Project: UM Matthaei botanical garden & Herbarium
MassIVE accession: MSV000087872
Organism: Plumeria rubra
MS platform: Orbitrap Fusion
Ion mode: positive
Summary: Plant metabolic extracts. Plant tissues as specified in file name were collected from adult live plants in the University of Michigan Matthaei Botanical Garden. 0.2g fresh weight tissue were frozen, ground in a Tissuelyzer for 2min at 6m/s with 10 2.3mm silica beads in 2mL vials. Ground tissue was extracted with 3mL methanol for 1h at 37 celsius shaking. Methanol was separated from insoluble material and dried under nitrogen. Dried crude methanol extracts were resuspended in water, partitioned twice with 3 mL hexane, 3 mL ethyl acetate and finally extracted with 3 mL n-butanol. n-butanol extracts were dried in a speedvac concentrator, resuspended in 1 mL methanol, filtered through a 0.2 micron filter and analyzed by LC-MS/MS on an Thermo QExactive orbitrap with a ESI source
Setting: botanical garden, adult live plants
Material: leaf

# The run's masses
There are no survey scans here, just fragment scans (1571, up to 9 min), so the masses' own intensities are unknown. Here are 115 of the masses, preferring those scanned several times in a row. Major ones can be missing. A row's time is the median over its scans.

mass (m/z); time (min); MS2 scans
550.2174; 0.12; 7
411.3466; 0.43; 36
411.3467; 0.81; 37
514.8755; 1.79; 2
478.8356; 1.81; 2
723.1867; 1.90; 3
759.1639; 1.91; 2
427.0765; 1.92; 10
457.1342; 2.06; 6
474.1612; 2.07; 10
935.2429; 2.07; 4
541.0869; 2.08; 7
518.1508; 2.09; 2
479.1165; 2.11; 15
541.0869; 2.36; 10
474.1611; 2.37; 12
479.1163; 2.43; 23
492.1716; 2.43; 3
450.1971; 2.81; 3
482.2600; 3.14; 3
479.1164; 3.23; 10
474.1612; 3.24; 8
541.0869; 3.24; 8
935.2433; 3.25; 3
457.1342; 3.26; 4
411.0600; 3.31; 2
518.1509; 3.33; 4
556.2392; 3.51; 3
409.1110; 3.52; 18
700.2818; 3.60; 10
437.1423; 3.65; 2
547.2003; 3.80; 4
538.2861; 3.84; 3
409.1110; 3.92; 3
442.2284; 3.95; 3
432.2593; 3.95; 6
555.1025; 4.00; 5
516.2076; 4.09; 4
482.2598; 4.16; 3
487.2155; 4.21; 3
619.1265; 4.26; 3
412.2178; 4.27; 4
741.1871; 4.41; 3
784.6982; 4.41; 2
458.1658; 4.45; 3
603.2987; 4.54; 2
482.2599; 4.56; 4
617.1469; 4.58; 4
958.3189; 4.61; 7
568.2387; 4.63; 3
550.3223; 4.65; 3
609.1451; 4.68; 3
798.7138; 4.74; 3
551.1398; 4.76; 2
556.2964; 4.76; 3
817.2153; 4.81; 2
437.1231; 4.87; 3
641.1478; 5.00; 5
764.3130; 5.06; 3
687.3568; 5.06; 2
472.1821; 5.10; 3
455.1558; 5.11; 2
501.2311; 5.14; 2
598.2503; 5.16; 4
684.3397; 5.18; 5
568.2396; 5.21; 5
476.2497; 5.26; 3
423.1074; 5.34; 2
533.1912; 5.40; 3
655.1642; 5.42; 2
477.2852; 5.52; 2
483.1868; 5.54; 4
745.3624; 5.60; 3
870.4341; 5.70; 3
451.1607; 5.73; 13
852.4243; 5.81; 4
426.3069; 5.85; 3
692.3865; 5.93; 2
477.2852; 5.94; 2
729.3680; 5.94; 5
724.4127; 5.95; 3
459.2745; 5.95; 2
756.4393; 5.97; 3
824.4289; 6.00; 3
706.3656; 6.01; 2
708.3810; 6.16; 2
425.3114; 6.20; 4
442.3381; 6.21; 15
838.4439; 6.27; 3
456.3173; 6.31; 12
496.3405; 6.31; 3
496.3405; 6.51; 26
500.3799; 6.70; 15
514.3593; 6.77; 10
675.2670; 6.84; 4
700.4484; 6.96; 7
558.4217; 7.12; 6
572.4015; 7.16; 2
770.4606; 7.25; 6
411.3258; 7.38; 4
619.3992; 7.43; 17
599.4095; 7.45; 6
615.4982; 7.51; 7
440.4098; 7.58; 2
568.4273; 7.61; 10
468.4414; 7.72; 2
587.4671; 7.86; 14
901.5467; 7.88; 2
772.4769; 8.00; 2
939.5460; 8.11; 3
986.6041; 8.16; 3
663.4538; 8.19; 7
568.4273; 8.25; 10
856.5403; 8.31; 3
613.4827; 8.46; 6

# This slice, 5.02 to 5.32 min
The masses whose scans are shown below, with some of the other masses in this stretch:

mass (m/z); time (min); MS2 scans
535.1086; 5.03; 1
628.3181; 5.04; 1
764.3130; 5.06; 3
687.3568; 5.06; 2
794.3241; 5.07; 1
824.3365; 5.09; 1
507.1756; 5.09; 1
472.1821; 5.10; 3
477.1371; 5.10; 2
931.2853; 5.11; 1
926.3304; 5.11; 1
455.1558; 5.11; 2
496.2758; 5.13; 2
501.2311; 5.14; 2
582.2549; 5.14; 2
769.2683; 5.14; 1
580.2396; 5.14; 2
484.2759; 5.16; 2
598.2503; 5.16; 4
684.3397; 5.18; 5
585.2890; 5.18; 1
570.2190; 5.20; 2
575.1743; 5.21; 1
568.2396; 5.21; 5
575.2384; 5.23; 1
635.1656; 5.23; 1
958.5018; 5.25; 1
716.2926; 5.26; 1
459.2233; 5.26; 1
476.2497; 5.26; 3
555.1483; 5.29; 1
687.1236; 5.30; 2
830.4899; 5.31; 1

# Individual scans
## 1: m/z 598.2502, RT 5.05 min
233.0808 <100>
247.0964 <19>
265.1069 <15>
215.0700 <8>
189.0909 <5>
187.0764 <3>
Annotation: Ion C28H40NO13+, likely [M+NH4]+ of C28H36O13; structure open. Likely class: Lignan glycosides.

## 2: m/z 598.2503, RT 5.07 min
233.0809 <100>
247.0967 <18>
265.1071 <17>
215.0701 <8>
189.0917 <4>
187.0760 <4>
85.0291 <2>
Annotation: Ion C28H40NO13+, likely [M+NH4]+ of C28H36O13; structure open. Likely class: Lignan glycosides.

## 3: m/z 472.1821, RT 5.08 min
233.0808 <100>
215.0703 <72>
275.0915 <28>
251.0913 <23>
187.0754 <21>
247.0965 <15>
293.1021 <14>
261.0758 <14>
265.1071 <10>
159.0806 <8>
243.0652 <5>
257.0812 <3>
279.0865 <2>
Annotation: Ion C21H30NO11+, likely [M+NH4]+ of C21H26O11; structure open.

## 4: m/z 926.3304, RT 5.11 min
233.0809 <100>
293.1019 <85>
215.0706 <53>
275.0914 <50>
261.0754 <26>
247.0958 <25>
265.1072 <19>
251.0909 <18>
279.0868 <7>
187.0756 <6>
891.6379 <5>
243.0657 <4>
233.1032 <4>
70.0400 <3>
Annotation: Elutes with scan 3, and the two masses fit one molecule, C21H26O11, as [M+NH4]+ there and [2M+NH4]+ here. So this ion is probably C42H56NO22+.

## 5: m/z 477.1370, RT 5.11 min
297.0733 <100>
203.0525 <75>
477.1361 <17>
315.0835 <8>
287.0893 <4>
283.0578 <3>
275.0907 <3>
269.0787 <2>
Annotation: Comes out with scan 3, and together they fit one molecule, C21H26O11, as [M+NH4]+ there and [M+Na]+ here. The ion is then C21H26NaO11+.

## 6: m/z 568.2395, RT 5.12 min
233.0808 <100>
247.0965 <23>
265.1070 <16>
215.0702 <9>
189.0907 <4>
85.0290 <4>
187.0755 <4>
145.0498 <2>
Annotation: Ion C27H38NO12+, likely [M+NH4]+ of C27H34O12; structure open. Likely class: Lignan glycosides.

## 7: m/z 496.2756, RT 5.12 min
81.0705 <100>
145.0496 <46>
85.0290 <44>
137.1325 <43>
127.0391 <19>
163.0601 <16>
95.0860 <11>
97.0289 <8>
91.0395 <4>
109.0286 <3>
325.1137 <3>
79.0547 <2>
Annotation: [M+NH4]+ of C22H38O11; a weak lead is Jasminoside N, CC(C)=CCCC(C)=CCOC1OC(COC2OC(CO)C(O)C(O)C2O)C(O)C(O)C1O or something close to it. Likely class: Prenol lipids.
Ranked candidates for C22H38O11 [M+NH4]+:
0.12 Jasminoside N, CC(C)=CCCC(C)=CCOC1OC(COC2OC(CO)C(O)C(O)C2O)C(O)C(O)C1O
0.09 C=CC(C)(CCC=C(C)C)OC1OC(CO)C(OC2OC(CO)C(O)C(O)C2O)C(O)C1O
0.06 CC(C)=CCCC(C)=CCOC1OC(CO)C(OC2OC(CO)C(O)C(O)C2O)C(O)C1O
0.03 C=CC(C)(CCC=C(C)C)OC1OC(COC2OC(CO)C(O)C(O)C2O)C(O)C(O)C1O (in silico)
0.70 not listed

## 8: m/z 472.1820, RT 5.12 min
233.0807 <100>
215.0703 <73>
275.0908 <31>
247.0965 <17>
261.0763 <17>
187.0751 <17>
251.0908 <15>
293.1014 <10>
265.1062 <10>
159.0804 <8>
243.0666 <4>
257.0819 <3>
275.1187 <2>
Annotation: Ion C21H30NO11+, likely [M+NH4]+ of C21H26O11; structure open.

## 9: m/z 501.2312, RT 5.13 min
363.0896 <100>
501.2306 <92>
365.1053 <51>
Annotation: Elutes with scan 7, and together they fit one molecule, C22H38O11, as [M+NH4]+ there and [M+Na]+ here. So this ion is probably C22H38NaO11+.
Ranked candidates for C22H38O11 [M+Na]+:
0.15 C=CC(C)(CCC=C(C)C)OC1OC(COC2OC(CO)C(O)C(O)C2O)C(O)C(O)C1O (in silico)
0.07 C=CC(C)(CCC=C(C)C)OC1OC(CO)C(OC2OC(CO)C(O)C(O)C2O)C(O)C1O
0.05 Jasminoside N, CC(C)=CCCC(C)=CCOC1OC(COC2OC(CO)C(O)C(O)C2O)C(O)C(O)C1O
0.73 not listed

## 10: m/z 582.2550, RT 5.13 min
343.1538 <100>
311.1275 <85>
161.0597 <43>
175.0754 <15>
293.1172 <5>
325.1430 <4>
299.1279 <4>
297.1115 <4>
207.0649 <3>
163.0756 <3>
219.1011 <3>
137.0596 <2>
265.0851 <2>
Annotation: Ion C28H40NO12+, likely [M+NH4]+ of C28H36O12; structure open.

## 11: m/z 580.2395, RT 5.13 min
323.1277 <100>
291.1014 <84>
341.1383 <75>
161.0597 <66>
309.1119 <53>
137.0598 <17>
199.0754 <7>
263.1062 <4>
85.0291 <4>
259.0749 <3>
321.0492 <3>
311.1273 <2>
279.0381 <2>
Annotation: Ion C28H38NO12+, likely [M+NH4]+ of C28H34O12; structure open. Likely class: 2-arylbenzofuran flavonoids.
Ranked candidates for C28H34O12 [M+NH4]+:
0.13 COc1cc(C2Oc3c(OC)cc(C=CCO)cc3C2COC(C)=O)ccc1OC1OC(CO)C(O)C(O)C1O (in silico)
0.87 not listed

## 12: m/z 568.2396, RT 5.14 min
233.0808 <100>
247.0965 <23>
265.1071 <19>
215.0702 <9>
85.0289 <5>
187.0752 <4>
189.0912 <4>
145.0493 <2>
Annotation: Ion C27H38NO12+, likely [M+NH4]+ of C27H34O12; structure open. Likely class: Lignan glycosides.

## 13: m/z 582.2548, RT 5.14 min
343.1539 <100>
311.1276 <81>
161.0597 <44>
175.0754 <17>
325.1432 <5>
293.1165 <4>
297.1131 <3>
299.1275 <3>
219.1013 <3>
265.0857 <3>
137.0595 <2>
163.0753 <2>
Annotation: Ion C28H40NO12+, likely [M+NH4]+ of C28H36O12; structure open.

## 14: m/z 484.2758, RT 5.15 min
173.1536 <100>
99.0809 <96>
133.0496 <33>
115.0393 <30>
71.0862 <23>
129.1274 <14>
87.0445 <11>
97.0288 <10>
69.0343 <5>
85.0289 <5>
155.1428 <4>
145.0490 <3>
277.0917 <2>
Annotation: Ion C21H42NO11+, likely [M+NH4]+ of C21H38O11; structure open. Likely class: Fatty Acyls.

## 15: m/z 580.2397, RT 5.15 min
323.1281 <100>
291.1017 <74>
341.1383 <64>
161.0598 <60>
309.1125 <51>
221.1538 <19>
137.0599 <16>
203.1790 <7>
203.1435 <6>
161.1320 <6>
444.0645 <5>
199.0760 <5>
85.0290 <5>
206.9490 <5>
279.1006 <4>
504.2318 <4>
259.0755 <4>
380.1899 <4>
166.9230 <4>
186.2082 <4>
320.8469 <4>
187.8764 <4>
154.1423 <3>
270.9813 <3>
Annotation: Ion C28H38NO12+, likely [M+NH4]+ of C28H34O12; structure open. Likely class: 2-arylbenzofuran flavonoids.
Ranked candidates for C28H34O12 [M+NH4]+:
0.13 COc1cc(C2Oc3c(OC)cc(C=CCO)cc3C2COC(C)=O)ccc1OC1OC(CO)C(O)C(O)C1O (in silico)
0.87 not listed

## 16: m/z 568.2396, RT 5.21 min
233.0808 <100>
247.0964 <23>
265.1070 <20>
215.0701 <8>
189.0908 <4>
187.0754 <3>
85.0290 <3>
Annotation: Ion C27H38NO12+, likely [M+NH4]+ of C27H34O12; structure open. Likely class: Lignan glycosides.

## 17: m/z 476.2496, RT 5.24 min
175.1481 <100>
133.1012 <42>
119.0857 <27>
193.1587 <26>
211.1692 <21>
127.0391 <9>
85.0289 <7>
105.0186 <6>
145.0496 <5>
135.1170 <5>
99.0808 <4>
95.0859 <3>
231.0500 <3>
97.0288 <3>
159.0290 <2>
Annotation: Ion C22H38NO10+, likely [M+NH4]+ of C22H34O10; structure open.
Ranked candidates for C22H34O10 [M+NH4]+:
0.38 CC1=CC(=O)CC(C)(C)C1CCC(C)OC1OC(COC(=O)CC(=O)O)C(O)C(O)C1O
0.04 CC(=O)CCC1=C(C)CC(OC2OC(COC(=O)CC(=O)O)C(O)C(O)C2O)CC1(C)C (in silico)
0.58 not listed

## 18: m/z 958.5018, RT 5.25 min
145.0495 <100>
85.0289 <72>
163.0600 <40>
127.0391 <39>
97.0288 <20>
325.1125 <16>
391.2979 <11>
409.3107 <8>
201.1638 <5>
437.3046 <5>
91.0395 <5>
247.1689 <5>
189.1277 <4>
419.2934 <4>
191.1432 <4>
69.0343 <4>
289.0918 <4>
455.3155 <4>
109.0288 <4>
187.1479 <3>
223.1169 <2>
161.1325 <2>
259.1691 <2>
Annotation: Ion C47H76NO19+, likely [M+NH4]+ of C47H72O19; structure open.

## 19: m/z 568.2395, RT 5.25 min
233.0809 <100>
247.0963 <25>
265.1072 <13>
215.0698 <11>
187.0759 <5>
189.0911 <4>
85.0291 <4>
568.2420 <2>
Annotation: Ion C27H38NO12+, likely [M+NH4]+ of C27H34O12; structure open. Likely class: Lignan glycosides.

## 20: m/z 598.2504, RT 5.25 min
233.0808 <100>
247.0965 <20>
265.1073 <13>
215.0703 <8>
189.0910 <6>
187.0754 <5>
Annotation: Ion C28H40NO13+, likely [M+NH4]+ of C28H36O13; structure open. Likely class: Lignan glycosides.

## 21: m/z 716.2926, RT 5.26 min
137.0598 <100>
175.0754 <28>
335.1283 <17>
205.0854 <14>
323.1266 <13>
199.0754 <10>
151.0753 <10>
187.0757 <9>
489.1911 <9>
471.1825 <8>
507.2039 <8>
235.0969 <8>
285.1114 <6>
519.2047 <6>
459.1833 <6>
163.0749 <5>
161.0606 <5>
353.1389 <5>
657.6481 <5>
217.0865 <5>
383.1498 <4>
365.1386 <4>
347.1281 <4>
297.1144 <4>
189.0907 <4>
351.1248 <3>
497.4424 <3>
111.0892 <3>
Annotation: Ion C36H46NO14+, likely [M+NH4]+ of C36H42O14; structure open.

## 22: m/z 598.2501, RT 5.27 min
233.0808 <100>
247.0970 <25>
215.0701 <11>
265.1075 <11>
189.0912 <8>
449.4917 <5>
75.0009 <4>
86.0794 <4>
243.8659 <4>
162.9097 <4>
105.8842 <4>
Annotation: Ion C28H40NO13+, likely [M+NH4]+ of C28H36O13; structure open. Likely class: Lignan glycosides.

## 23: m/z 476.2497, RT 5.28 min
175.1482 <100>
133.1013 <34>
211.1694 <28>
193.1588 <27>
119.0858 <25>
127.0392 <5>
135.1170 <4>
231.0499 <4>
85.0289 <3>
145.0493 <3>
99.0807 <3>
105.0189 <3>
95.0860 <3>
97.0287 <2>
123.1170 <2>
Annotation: Ion C22H38NO10+, likely [M+NH4]+ of C22H34O10; structure open.
Ranked candidates for C22H34O10 [M+NH4]+:
0.38 CC1=CC(=O)CC(C)(C)C1CCC(C)OC1OC(COC(=O)CC(=O)O)C(O)C(O)C1O
0.04 CC(=O)CCC1=C(C)CC(OC2OC(COC(=O)CC(=O)O)C(O)C(O)C2O)CC1(C)C (in silico)
0.58 not listed

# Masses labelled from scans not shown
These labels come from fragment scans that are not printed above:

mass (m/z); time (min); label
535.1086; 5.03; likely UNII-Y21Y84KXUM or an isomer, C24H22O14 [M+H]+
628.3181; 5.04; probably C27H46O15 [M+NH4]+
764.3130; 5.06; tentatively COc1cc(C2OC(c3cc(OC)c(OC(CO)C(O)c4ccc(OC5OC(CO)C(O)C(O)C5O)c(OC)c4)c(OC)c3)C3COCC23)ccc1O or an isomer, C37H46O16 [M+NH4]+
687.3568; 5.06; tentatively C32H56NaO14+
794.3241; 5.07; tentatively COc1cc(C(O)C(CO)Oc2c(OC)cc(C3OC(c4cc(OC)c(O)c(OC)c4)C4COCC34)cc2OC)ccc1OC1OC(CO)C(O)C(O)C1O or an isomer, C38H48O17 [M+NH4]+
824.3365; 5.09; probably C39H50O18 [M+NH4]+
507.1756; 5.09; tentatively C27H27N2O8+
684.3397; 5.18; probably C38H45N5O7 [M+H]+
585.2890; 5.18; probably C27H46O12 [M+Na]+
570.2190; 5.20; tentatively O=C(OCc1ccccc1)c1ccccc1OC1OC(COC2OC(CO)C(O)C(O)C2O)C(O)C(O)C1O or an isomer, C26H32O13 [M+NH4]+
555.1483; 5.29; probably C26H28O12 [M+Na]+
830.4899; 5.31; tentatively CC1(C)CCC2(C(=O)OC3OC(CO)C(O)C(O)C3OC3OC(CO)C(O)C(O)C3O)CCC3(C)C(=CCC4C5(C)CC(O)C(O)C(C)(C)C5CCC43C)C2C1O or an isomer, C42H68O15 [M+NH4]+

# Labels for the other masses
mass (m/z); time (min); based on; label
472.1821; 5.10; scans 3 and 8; probably C21H26O11 [M+NH4]+
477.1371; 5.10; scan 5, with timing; probably [M+Na]+ of the molecule that gives 472.1821 (C21H26O11)
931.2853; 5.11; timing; probably [2M+Na]+ of the molecule that gives 472.1821 (C21H26O11)
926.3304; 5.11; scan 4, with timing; probably [2M+NH4]+ of the molecule that gives 472.1821 (C21H26O11)
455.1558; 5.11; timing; probably [M+H]+ of the molecule that gives 472.1821 (C21H26O11)
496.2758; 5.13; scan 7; tentatively Jasminoside N or an isomer, C22H38O11 [M+NH4]+
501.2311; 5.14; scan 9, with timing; probably [M+Na]+ of the molecule that gives 496.2758 (tentatively Jasminoside N or an isomer)
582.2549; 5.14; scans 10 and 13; probably C28H36O12 [M+NH4]+
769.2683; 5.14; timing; probably [M+Na]+ of the molecule that gives 764.3130 (C37H46O16)
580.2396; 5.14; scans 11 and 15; probably C28H34O12 [M+NH4]+
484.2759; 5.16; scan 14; probably C21H38O11 [M+NH4]+
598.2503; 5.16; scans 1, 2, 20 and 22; probably C28H36O13 [M+NH4]+
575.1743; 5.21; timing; probably [M+Na]+ of the molecule that gives 570.2190 (C26H32O13)
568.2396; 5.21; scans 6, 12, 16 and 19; probably C27H34O12 [M+NH4]+
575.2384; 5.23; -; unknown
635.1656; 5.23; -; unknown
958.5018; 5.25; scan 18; probably C47H72O19 [M+NH4]+
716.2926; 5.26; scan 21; probably C36H42O14 [M+NH4]+
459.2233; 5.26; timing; probably [M+H]+ of the molecule that gives 476.2497 (C22H34O10)
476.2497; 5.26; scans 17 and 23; probably C22H34O10 [M+NH4]+
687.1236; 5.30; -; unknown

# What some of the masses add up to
- At 5.06 min, 2 masses probably come from one molecule, tentatively COc1cc(C2OC(c3cc(OC)c(OC(CO)C(O)c4ccc(OC5OC(CO)C(O)C(O)C5O)c(OC)c4)c(OC)c3)C3COCC23)ccc1O or an isomer (C37H46O16): 764.3130 [M+NH4]+ and 769.2683 [M+Na]+.
- At 5.10 min, 5 masses probably come from one molecule, C21H26O11: 472.1821 [M+NH4]+, 455.1558 [M+H]+, 477.1371 [M+Na]+, 931.2853 [2M+Na]+ and 926.3304 [2M+NH4]+.
- At 5.13 min, 2 masses probably come from one molecule, tentatively Jasminoside N or an isomer (C22H38O11): 496.2758 [M+NH4]+ and 501.2311 [M+Na]+.
- At 5.20 min, 2 masses probably come from one molecule, tentatively O=C(OCc1ccccc1)c1ccccc1OC1OC(COC2OC(CO)C(O)C(O)C2O)C(O)C(O)C1O or an isomer (C26H32O13): 570.2190 [M+NH4]+ and 575.1743 [M+Na]+.
- At 5.26 min, 2 masses probably come from one molecule, C22H34O10: 476.2497 [M+NH4]+ and 459.2233 [M+H]+.